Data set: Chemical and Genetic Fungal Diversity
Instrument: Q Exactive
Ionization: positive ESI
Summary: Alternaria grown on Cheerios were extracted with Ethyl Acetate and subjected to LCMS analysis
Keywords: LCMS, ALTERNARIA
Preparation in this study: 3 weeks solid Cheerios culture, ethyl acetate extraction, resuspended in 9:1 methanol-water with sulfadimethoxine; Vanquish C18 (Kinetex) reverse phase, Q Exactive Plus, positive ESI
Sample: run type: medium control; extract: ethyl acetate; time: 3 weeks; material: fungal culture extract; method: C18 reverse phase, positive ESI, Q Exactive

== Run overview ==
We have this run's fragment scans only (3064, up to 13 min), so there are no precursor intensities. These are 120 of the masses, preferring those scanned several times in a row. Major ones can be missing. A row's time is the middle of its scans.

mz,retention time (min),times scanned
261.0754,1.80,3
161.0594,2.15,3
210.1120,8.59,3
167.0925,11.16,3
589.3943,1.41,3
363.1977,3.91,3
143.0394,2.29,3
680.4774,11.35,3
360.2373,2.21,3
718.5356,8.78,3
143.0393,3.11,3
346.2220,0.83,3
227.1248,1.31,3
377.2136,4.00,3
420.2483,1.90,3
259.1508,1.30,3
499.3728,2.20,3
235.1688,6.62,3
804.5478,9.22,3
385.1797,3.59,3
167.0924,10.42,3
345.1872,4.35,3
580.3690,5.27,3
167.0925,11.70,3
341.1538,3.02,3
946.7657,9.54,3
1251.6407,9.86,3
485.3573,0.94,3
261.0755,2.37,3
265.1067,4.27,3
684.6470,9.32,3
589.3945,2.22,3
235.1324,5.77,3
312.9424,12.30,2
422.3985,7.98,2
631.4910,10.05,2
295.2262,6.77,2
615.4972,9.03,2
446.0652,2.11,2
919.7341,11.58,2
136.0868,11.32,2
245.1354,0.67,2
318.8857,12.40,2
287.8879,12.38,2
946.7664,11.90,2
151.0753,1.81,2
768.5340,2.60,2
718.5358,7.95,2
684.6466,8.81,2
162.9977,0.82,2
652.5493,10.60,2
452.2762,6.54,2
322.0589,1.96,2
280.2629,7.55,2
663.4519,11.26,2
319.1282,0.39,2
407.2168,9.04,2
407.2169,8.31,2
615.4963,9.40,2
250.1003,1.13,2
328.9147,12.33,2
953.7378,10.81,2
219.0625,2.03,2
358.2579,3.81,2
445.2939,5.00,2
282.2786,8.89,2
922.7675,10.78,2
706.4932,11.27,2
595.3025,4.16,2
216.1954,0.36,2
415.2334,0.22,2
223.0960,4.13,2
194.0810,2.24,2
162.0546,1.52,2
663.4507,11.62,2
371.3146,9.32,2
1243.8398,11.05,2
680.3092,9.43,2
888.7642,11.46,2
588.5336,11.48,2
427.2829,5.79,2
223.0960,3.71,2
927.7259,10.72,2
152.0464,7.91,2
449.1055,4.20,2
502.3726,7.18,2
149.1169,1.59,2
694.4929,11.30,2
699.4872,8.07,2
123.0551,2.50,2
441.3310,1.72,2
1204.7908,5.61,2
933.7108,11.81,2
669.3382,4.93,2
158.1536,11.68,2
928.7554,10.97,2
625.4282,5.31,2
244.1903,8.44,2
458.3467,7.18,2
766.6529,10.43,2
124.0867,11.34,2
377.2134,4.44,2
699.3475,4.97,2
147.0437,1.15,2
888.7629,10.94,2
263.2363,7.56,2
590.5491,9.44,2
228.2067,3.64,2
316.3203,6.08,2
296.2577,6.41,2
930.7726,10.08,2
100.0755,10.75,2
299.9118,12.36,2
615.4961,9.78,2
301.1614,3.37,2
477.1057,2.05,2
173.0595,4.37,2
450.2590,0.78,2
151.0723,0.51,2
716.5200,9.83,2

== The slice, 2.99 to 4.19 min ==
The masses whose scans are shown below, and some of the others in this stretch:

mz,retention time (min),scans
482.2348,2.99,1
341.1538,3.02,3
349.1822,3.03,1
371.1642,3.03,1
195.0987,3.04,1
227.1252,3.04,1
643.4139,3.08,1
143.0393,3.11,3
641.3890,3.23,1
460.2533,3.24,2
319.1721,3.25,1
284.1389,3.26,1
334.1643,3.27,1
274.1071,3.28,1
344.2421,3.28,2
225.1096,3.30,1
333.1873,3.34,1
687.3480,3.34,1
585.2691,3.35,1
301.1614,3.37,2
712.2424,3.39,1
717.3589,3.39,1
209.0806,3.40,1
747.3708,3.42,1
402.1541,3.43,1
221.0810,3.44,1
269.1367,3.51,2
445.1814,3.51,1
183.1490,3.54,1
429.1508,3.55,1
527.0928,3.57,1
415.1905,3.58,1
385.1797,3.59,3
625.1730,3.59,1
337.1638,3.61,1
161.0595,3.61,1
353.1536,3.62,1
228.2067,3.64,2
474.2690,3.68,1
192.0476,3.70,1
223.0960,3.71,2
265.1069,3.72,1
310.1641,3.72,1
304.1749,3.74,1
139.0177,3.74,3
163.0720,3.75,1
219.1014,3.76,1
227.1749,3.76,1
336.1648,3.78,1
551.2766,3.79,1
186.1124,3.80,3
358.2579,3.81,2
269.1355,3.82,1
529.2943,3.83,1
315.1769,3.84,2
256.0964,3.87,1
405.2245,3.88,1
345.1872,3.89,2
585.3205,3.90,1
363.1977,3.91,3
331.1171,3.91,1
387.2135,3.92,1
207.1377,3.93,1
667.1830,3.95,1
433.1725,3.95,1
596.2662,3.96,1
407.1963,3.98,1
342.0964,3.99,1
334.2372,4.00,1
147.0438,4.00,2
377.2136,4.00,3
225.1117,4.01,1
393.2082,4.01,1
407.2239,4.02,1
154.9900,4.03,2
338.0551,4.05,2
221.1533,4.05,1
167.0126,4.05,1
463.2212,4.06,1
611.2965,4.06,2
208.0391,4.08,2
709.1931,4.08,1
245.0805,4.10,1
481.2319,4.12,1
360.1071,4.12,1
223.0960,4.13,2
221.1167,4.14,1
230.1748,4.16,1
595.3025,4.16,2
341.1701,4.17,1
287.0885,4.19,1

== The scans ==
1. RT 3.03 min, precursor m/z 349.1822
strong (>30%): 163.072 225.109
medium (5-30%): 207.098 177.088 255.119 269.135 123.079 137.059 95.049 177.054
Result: Tentatively COCN(CO)c1nc(N(CO)CO)nc(N(COC)COC)n1 or a related isomer (C12H24N6O6, [M+H]+).
Peak assignments:
269.135 C10H17N6O3+
255.119 C9H15N6O3+
177.088 C7H9N6+
163.072 C6H7N6+
137.059 C8H9O2+
95.049 C6H7O+

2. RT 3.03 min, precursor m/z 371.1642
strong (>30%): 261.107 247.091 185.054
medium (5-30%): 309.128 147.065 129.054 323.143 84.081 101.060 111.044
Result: Comes out with scan 1, and together they fit one molecule, C12H24N6O6, as [M+H]+ there and [M+Na]+ here. Tentatively COCN(CO)c1nc(N(CO)CO)nc(N(COC)COC)n1 or a related isomer (C12H24N6O6, [M+Na]+). This ion alone may not settle the call.
Peak assignments:
323.143 C11H20N6NaO4+ loss of CH4O2
309.128 C10H18N6NaO4+ loss of C2H6O2
247.091 C7H13N5O5+•
147.065 C6H11O4+
129.054 C6H9O3+
111.044 C6H7O2+
101.060 C5H9O2+
84.081 C5H10N+

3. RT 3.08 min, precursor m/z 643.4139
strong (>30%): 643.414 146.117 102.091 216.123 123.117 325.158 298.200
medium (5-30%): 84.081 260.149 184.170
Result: Ion formula probably C33H59N2O10+.
Peak assignments:
643.414 C33H59N2O10+ precursor
325.158 C24H21O+
298.200 C16H28NO4+
260.149 C12H22NO5+
216.123 C10H18NO4+
184.170 C11H22NO+
146.117 C7H16NO2+
123.117 C9H15+
102.091 C5H12NO+
84.081 C5H10N+

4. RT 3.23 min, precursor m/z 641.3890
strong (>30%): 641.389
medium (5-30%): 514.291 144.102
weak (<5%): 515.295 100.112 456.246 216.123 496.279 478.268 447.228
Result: Ion formula probably C35H53N4O7+.
Peak assignments:
641.389 C35H53N4O7+ precursor
514.291 C28H40N3O6+
496.279 C28H38N3O5+
478.268 C28H36N3O4+
216.123 C10H18NO4+
144.102 C7H14NO2+
100.112 C6H14N+

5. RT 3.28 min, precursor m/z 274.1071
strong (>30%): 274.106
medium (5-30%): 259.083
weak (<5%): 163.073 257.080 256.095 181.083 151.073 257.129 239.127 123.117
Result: Ion formula probably C15H16NO4+.

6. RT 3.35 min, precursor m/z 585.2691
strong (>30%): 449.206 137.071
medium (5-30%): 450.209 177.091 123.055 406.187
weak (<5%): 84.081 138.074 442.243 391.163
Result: Small ions: 137.071 C7H9N2O+, 123.055 C6H7N2O+.

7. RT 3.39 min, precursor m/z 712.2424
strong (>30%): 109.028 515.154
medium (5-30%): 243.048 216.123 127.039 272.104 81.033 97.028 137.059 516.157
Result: Ion formula probably C32H42NO17+.
Peak assignments:
515.154 C26H27O11+
272.104 C16H16O4+•
216.123 C10H18NO4+
137.059 C8H9O2+
127.039 C6H7O3+
109.028 C6H5O2+
97.028 C5H5O2+
81.033 C5H5O+
Ranked candidates for C32H38O17 [M+NH4]+:
COc1cc(C2C3C(=O)OCC4OC(CO)(OC5OC(CO)C(O)C(O)C5O)C(OC(=O)C3C2c2ccc(O)c(OC)c2)C4O)ccc1O: 34%
Sucrose 1',4'-(4,4'-dihydroxy-3,3'-dimethoxy-b-truxinate), COc1cc(C2C3C(=O)OCC4(OC5OC(CO)C(O)C(O)C5O)OC(CO)C(OC(=O)C3C2c2ccc(O)c(OC)c2)C4O)ccc1O: 7%
not listed: 59%

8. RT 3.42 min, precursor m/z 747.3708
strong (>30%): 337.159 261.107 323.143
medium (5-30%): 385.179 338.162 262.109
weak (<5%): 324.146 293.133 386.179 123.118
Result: Ion formula probably C26H52N12NaO12+.
Peak assignments:
261.107 C9H14N6NaO2+

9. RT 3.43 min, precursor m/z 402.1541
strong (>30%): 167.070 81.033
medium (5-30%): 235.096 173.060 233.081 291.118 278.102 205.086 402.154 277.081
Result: Ion formula probably C21H24NO7+.
Peak assignments:
402.154 C21H24NO7+ precursor
278.102 C14H16NO5+
235.096 C13H15O4+
233.081 C13H13O4+
205.086 C12H13O3+
173.060 C11H9O2+
167.070 C9H11O3+
81.033 C5H5O+

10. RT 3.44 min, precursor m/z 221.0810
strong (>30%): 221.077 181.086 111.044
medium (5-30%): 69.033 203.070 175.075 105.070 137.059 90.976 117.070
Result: The ion at 111.044 would be the monomer if this is a proton-bound dimer. Precursor loses H2O to 203.070, CH2O2 to 175.075. Small ions: 117.070 C9H9+, 111.044 C6H7O2+, 105.070 C8H9+, 69.033 C4H5O+.

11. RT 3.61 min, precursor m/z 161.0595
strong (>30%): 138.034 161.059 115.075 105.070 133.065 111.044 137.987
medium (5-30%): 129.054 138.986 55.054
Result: Precursor loses CO to 133.065. Small ions: 105.070 C8H9+, 55.054 C4H7+.

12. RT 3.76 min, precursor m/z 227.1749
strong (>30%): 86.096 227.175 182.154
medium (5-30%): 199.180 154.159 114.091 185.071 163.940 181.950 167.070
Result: Ion C12H23N2O2+, likely [M+H]+ of C12H22N2O2; structure open. A better scan would help confirm this.
Peak assignments:
227.175 C12H23N2O2+ precursor
199.180 C11H23N2O+ loss of CO
182.154 C11H20NO+ loss of CH3NO
154.159 C10H20N+ loss of C2H3NO2
114.091 C6H12NO+
86.096 C5H12N+
Ranked candidates for C12H22N2O2 [M+H]+:
Cyclo(L-leucyl-leucyl), CC(C)CC1NC(=O)C(CC(C)C)NC1=O: 19%
cyclo(L-isoleucyl-isoleucyl), CCC(C)C1NC(=O)C(C(C)CC)NC1=O: 7%
Cyclo-(Leu-Ile), CCC(C)C1N=C(O)C(CC(C)C)N=C1O: 5%
3,3,6,6-tetraethylpiperazine-2,5-dione, CCC1(CC)NC(=O)C(CC)(CC)NC1=O: 5%
not listed: 64%

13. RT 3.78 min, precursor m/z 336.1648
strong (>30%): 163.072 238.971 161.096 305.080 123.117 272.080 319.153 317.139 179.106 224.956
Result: Small ions: 123.117 C9H15+.

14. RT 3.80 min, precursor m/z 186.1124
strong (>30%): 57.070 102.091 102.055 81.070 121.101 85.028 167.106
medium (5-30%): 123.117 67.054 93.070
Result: Ion C9H16NO3+, likely [M+H]+ of C9H15NO3; structure open.
Peak assignments:
102.091 C5H12NO+ loss of C4H4O2
102.055 C4H8NO2+ loss of C5H8O
93.070 C7H9+ loss of C2H7NO3
85.028 C4H5O2+
81.070 C6H9+
67.054 C5H7+
57.070 C4H9+
Ranked candidates for C9H15NO3 [M+H]+:
CC(=O)CC(=O)NC(=O)CC(C)C (in silico): 7%
2-methyl-N-(3-oxobutanoyl)butanamide, CCC(C)C(=O)NC(=O)CC(C)=O: 6%
N-(3-oxobutanoyl)pentanamide, CCCCC(=O)NC(=O)CC(C)=O: 4%
not listed: 83%

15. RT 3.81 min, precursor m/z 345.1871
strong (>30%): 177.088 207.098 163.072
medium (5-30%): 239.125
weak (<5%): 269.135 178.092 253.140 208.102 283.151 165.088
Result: Ion formula probably C15H30NaO7+. This ion alone may not settle the call.
Peak assignments:
269.135 C12H22NaO5+ loss of C3H8O2
239.125 C11H20NaO4+

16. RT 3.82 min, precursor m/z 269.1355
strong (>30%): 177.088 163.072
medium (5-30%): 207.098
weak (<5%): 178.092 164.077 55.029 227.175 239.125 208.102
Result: Ion formula probably C12H22NaO5+. This ion alone may not settle the call.
Peak assignments:
207.098 C10H16NaO3+ loss of C2H6O2
177.088 C9H14NaO2+ loss of C3H8O3
163.072 C8H12NaO2+

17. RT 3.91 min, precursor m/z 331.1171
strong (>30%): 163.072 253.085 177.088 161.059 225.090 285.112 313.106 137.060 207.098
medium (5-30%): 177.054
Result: Ion C18H19O6+, likely [M+H]+ of C18H18O6; structure open.
Peak assignments:
313.106 C18H17O5+ loss of H2O
285.112 C17H17O4+ loss of CH2O2
253.085 C16H13O3+ loss of C2H6O3
225.090 C15H13O2+
177.054 C10H9O3+
161.059 C10H9O2+
137.060 C8H9O2+
Ranked candidates for C18H18O6 [M+H]+:
Ficusal, COc1cc(C2Oc3c(OC)cc(C=O)cc3C2CO)ccc1O: 26%
not listed: 74%

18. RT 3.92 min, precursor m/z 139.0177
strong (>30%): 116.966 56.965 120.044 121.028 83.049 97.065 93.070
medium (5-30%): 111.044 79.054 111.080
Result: Likely calcium adduct ion: CaC4H7N2O+. A better scan would help confirm this.

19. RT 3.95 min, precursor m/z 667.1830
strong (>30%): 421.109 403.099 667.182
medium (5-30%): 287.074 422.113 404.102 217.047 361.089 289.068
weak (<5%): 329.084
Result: Tentatively COc1cc(C=CC(=O)OC2C(O)C(CO)OC2(COC(C)=O)OC2OC(COC(C)=O)C(O)C(O)C2OC(C)=O)ccc1O or a related isomer (C28H36O17, [M+Na]+).
Peak assignments:
667.182 C28H36NaO17+ precursor
421.109 C18H22NaO10+
403.099 C18H20NaO9+
361.089 C16H18NaO8+
329.084 C12H18NaO9+
289.068 C13H14NaO6+
287.074 C10H16NaO8+
217.047 C10H10NaO4+

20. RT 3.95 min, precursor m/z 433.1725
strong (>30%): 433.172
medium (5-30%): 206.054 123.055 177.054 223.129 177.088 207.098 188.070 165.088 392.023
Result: Ion formula probably C23H26N2NaO5+.
Peak assignments:
433.172 C23H26N2NaO5+ precursor
206.054 C9H11NaO4+•
188.070 C11H10NO2+
177.088 C9H14NaO2+
177.054 C10H9O3+
123.055 C6H7N2O+

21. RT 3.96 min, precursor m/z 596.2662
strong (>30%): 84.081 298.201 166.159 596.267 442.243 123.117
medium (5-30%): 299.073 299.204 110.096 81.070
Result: Ion formula probably C27H43NNaO12+. This ion alone may not settle the call.
Peak assignments:
596.267 C27H43NNaO12+ precursor
442.243 C22H36NO8+
299.073 C11H16NaO8+
298.201 C16H28NO4+
166.159 C11H20N+
123.117 C9H15+
110.096 C7H12N+
84.081 C5H10N+
81.070 C6H9+

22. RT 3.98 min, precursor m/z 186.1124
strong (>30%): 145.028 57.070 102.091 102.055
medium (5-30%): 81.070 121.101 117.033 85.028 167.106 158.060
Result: Ion C9H16NO3+, likely [M+H]+ of C9H15NO3; structure open.

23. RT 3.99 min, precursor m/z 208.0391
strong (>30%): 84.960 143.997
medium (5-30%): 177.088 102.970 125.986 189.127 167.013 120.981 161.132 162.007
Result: Unassigned.

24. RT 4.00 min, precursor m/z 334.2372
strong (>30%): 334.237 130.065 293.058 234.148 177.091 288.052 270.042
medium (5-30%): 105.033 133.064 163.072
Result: Ion C20H32NO3+, likely [M+H]+ of C20H31NO3; structure open.
Peak assignments:
334.237 C20H32NO3+ precursor
234.148 C14H20NO2+
177.091 C11H13O2+
133.064 C9H9O+
130.065 C9H8N+
105.033 C7H5O+

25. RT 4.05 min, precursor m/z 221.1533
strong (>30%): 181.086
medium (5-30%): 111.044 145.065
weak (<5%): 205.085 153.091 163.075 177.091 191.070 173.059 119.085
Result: Ion formula probably C14H21O2+. Much of the strong signal is not assigned to this ion.

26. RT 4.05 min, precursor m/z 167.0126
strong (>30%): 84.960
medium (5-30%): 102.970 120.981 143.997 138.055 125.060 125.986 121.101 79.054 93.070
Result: Likely inorganic or metal-containing ion.

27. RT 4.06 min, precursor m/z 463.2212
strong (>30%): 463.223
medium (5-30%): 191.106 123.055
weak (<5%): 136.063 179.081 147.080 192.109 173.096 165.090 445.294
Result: Ion formula probably C27H31N2O5+. This ion alone may not settle the call.
Peak assignments:
463.223 C27H31N2O5+ precursor
191.106 C12H15O2+
179.081 C9H11N2O2+
173.096 C12H13O+
147.080 C10H11O+
136.063 C7H8N2O+•
123.055 C6H7N2O+

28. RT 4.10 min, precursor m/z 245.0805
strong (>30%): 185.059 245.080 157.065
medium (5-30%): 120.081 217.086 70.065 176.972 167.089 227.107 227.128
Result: Precursor loses CO to 217.086, C2H4O2 to 185.059. Small ions: 70.065 C4H8N+.

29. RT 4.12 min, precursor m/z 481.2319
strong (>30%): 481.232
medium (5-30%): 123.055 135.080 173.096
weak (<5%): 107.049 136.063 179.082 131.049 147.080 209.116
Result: Ion C27H33N2O6+, likely [M+H]+ of C27H32N2O6; structure open.
Peak assignments:
481.232 C27H33N2O6+ precursor
209.116 C12H17O3+
179.082 C9H11N2O2+
173.096 C12H13O+
147.080 C10H11O+
136.063 C7H8N2O+•
135.080 C9H11O+
131.049 C9H7O+
123.055 C6H7N2O+
107.049 C7H7O+

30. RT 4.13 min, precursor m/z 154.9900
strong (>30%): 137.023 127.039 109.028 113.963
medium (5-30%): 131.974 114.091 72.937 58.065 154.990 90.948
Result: Likely iron adduct ion: FeC4H7N2O+. A better scan would help confirm this.

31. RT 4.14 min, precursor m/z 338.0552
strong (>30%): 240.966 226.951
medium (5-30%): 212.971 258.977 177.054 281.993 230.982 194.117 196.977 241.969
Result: Likely inorganic or metal-containing ion.

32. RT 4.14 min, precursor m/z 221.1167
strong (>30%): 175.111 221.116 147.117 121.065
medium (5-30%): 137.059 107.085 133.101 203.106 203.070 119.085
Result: Ion C13H17O3+, likely [M+H]+ of C13H16O3; structure open.
Peak assignments:
221.116 C13H17O3+ precursor
203.106 C13H15O2+ loss of H2O
175.111 C12H15O+ loss of CH2O2
147.117 C11H15+ loss of C2H2O3
137.059 C8H9O2+ loss of C5H8O
133.101 C10H13+ loss of C3H4O3
121.065 C8H9O+
119.085 C9H11+
107.085 C8H11+

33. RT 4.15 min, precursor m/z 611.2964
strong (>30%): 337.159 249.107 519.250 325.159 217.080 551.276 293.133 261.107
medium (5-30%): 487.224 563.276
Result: Precursor loses C2H4O2 to 551.276.

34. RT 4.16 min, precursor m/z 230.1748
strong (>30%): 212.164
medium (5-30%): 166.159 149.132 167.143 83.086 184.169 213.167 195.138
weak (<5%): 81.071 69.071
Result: Ion C12H24NO3+, likely [M+H]+ of C12H23NO3; structure open.
Peak assignments:
212.164 C12H22NO2+ loss of H2O
195.138 C12H19O2+ loss of H2O + NH3
184.169 C11H22NO+ loss of CH2O2
167.143 C11H19O+ loss of CH5NO2
166.159 C11H20N+ loss of CH2O2 + H2O
149.132 C11H17+
83.086 C6H11+
81.071 C6H9+
Ranked candidates for C12H23NO3 [M+H]+:
12-amino-12-oxododecanoic acid, NC(=O)CCCCCCCCCCC(=O)O (in silico): 21%
not listed: 79%

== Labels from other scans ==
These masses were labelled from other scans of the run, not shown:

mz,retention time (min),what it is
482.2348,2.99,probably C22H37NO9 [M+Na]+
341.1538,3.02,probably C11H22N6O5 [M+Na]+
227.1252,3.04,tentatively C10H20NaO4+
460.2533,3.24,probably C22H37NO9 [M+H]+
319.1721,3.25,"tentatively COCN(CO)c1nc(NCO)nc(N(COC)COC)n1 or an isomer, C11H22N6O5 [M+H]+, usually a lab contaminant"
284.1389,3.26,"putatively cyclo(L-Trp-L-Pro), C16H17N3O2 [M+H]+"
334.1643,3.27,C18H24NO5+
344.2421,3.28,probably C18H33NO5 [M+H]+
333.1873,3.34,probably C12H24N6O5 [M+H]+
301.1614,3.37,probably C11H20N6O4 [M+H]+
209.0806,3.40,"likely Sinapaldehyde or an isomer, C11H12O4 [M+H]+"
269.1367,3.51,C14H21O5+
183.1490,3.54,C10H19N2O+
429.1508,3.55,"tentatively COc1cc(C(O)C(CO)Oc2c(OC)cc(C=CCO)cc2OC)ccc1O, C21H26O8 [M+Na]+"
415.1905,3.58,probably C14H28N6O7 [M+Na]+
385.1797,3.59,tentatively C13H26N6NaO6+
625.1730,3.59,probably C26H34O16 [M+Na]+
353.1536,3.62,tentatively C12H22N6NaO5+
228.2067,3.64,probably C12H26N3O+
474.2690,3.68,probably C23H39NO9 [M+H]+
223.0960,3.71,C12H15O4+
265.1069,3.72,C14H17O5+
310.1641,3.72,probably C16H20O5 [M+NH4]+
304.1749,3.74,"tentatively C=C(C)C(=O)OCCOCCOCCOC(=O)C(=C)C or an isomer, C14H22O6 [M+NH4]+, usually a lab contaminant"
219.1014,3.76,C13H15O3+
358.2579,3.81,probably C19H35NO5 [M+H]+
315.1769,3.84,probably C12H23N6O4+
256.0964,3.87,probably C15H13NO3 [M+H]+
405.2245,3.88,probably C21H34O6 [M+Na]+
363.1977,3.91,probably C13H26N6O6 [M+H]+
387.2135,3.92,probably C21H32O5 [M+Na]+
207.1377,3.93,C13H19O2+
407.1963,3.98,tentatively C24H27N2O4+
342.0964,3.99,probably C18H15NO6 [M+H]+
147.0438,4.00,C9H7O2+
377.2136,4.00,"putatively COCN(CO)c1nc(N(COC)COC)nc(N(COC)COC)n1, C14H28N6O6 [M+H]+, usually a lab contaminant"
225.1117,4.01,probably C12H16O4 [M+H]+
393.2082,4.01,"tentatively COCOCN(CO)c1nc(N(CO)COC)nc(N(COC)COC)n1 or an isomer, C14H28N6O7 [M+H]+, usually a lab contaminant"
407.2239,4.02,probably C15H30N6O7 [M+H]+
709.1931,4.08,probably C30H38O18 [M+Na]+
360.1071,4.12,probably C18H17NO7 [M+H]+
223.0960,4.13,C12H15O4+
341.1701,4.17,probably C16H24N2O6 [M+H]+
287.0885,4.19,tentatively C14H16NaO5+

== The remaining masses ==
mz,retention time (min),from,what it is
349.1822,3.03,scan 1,"tentatively COCN(CO)c1nc(N(CO)CO)nc(N(COC)COC)n1 or an isomer, C12H24N6O6 [M+H]+, usually a lab contaminant"
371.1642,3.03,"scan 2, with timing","probably [M+Na]+ of the molecule that gives 349.1822 (tentatively COCN(CO)c1nc(N(CO)CO)nc(N(COC)COC)n1 or an isomer), usually a lab contaminant"
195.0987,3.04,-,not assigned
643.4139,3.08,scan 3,tentatively C33H59N2O10+
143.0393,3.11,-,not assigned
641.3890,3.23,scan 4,tentatively C35H53N4O7+
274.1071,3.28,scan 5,tentatively C15H16NO4+
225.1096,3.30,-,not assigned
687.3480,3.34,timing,probably [2M+Na]+ of the molecule that gives 333.1873 (C12H24N6O5)
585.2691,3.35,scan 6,not assigned
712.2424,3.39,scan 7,tentatively C32H42NO17+
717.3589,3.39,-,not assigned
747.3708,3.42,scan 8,tentatively C26H52N12NaO12+
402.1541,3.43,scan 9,tentatively C21H24NO7+
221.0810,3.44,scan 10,not assigned
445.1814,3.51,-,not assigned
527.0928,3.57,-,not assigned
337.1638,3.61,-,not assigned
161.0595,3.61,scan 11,not assigned
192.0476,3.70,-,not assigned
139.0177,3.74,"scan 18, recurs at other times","probably a calcium adduct ion (perhaps background, or a peak's tail)"
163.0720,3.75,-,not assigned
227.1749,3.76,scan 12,probably C12H22N2O2 [M+H]+
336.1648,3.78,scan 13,not assigned
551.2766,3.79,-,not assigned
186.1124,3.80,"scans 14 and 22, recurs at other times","probably C9H15NO3 [M+H]+ (perhaps background, or a peak's tail)"
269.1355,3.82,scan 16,tentatively C12H22NaO5+
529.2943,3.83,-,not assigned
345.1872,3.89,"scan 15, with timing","tentatively C15H30NaO7+, though it may just be [M+H-H2O]+ of the molecule that gives 363.1977 (C13H26N6O6)"
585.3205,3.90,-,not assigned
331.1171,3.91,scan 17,probably C18H18O6 [M+H]+
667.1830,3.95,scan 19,"tentatively COc1cc(C=CC(=O)OC2C(O)C(CO)OC2(COC(C)=O)OC2OC(COC(C)=O)C(O)C(O)C2OC(C)=O)ccc1O or an isomer, C28H36O17 [M+Na]+"
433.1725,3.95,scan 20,tentatively C23H26N2NaO5+
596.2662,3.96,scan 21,tentatively C27H43NNaO12+
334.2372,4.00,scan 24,probably C20H31NO3 [M+H]+
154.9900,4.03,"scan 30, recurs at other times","probably an iron adduct ion (perhaps background, or a peak's tail)"
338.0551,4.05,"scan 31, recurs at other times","probably an inorganic or metal-containing ion (perhaps background, or a peak's tail)"
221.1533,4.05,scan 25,tentatively C14H21O2+ (the spectrum may be mixed)
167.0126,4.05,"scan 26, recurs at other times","probably an inorganic or metal-containing ion (perhaps background, or a peak's tail)"
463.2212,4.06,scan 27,tentatively C27H31N2O5+
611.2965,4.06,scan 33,not assigned
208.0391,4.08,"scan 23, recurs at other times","not assigned (perhaps background, or a peak's tail)"
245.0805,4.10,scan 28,not assigned
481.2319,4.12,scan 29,probably C27H32N2O6 [M+H]+
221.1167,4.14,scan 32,probably C13H16O3 [M+H]+
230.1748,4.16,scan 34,probably C12H23NO3 [M+H]+
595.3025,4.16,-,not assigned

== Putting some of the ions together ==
- At 3.03 min, 2 masses probably come from one molecule, tentatively COCN(CO)c1nc(N(CO)CO)nc(N(COC)COC)n1 or an isomer (C12H24N6O6), usually a lab contaminant: 349.1822 [M+H]+ and 371.1642 [M+Na]+.
- At 3.34 min, 2 masses probably come from one molecule, C12H24N6O5: 333.1873 [M+H]+ and 687.3480 [2M+Na]+.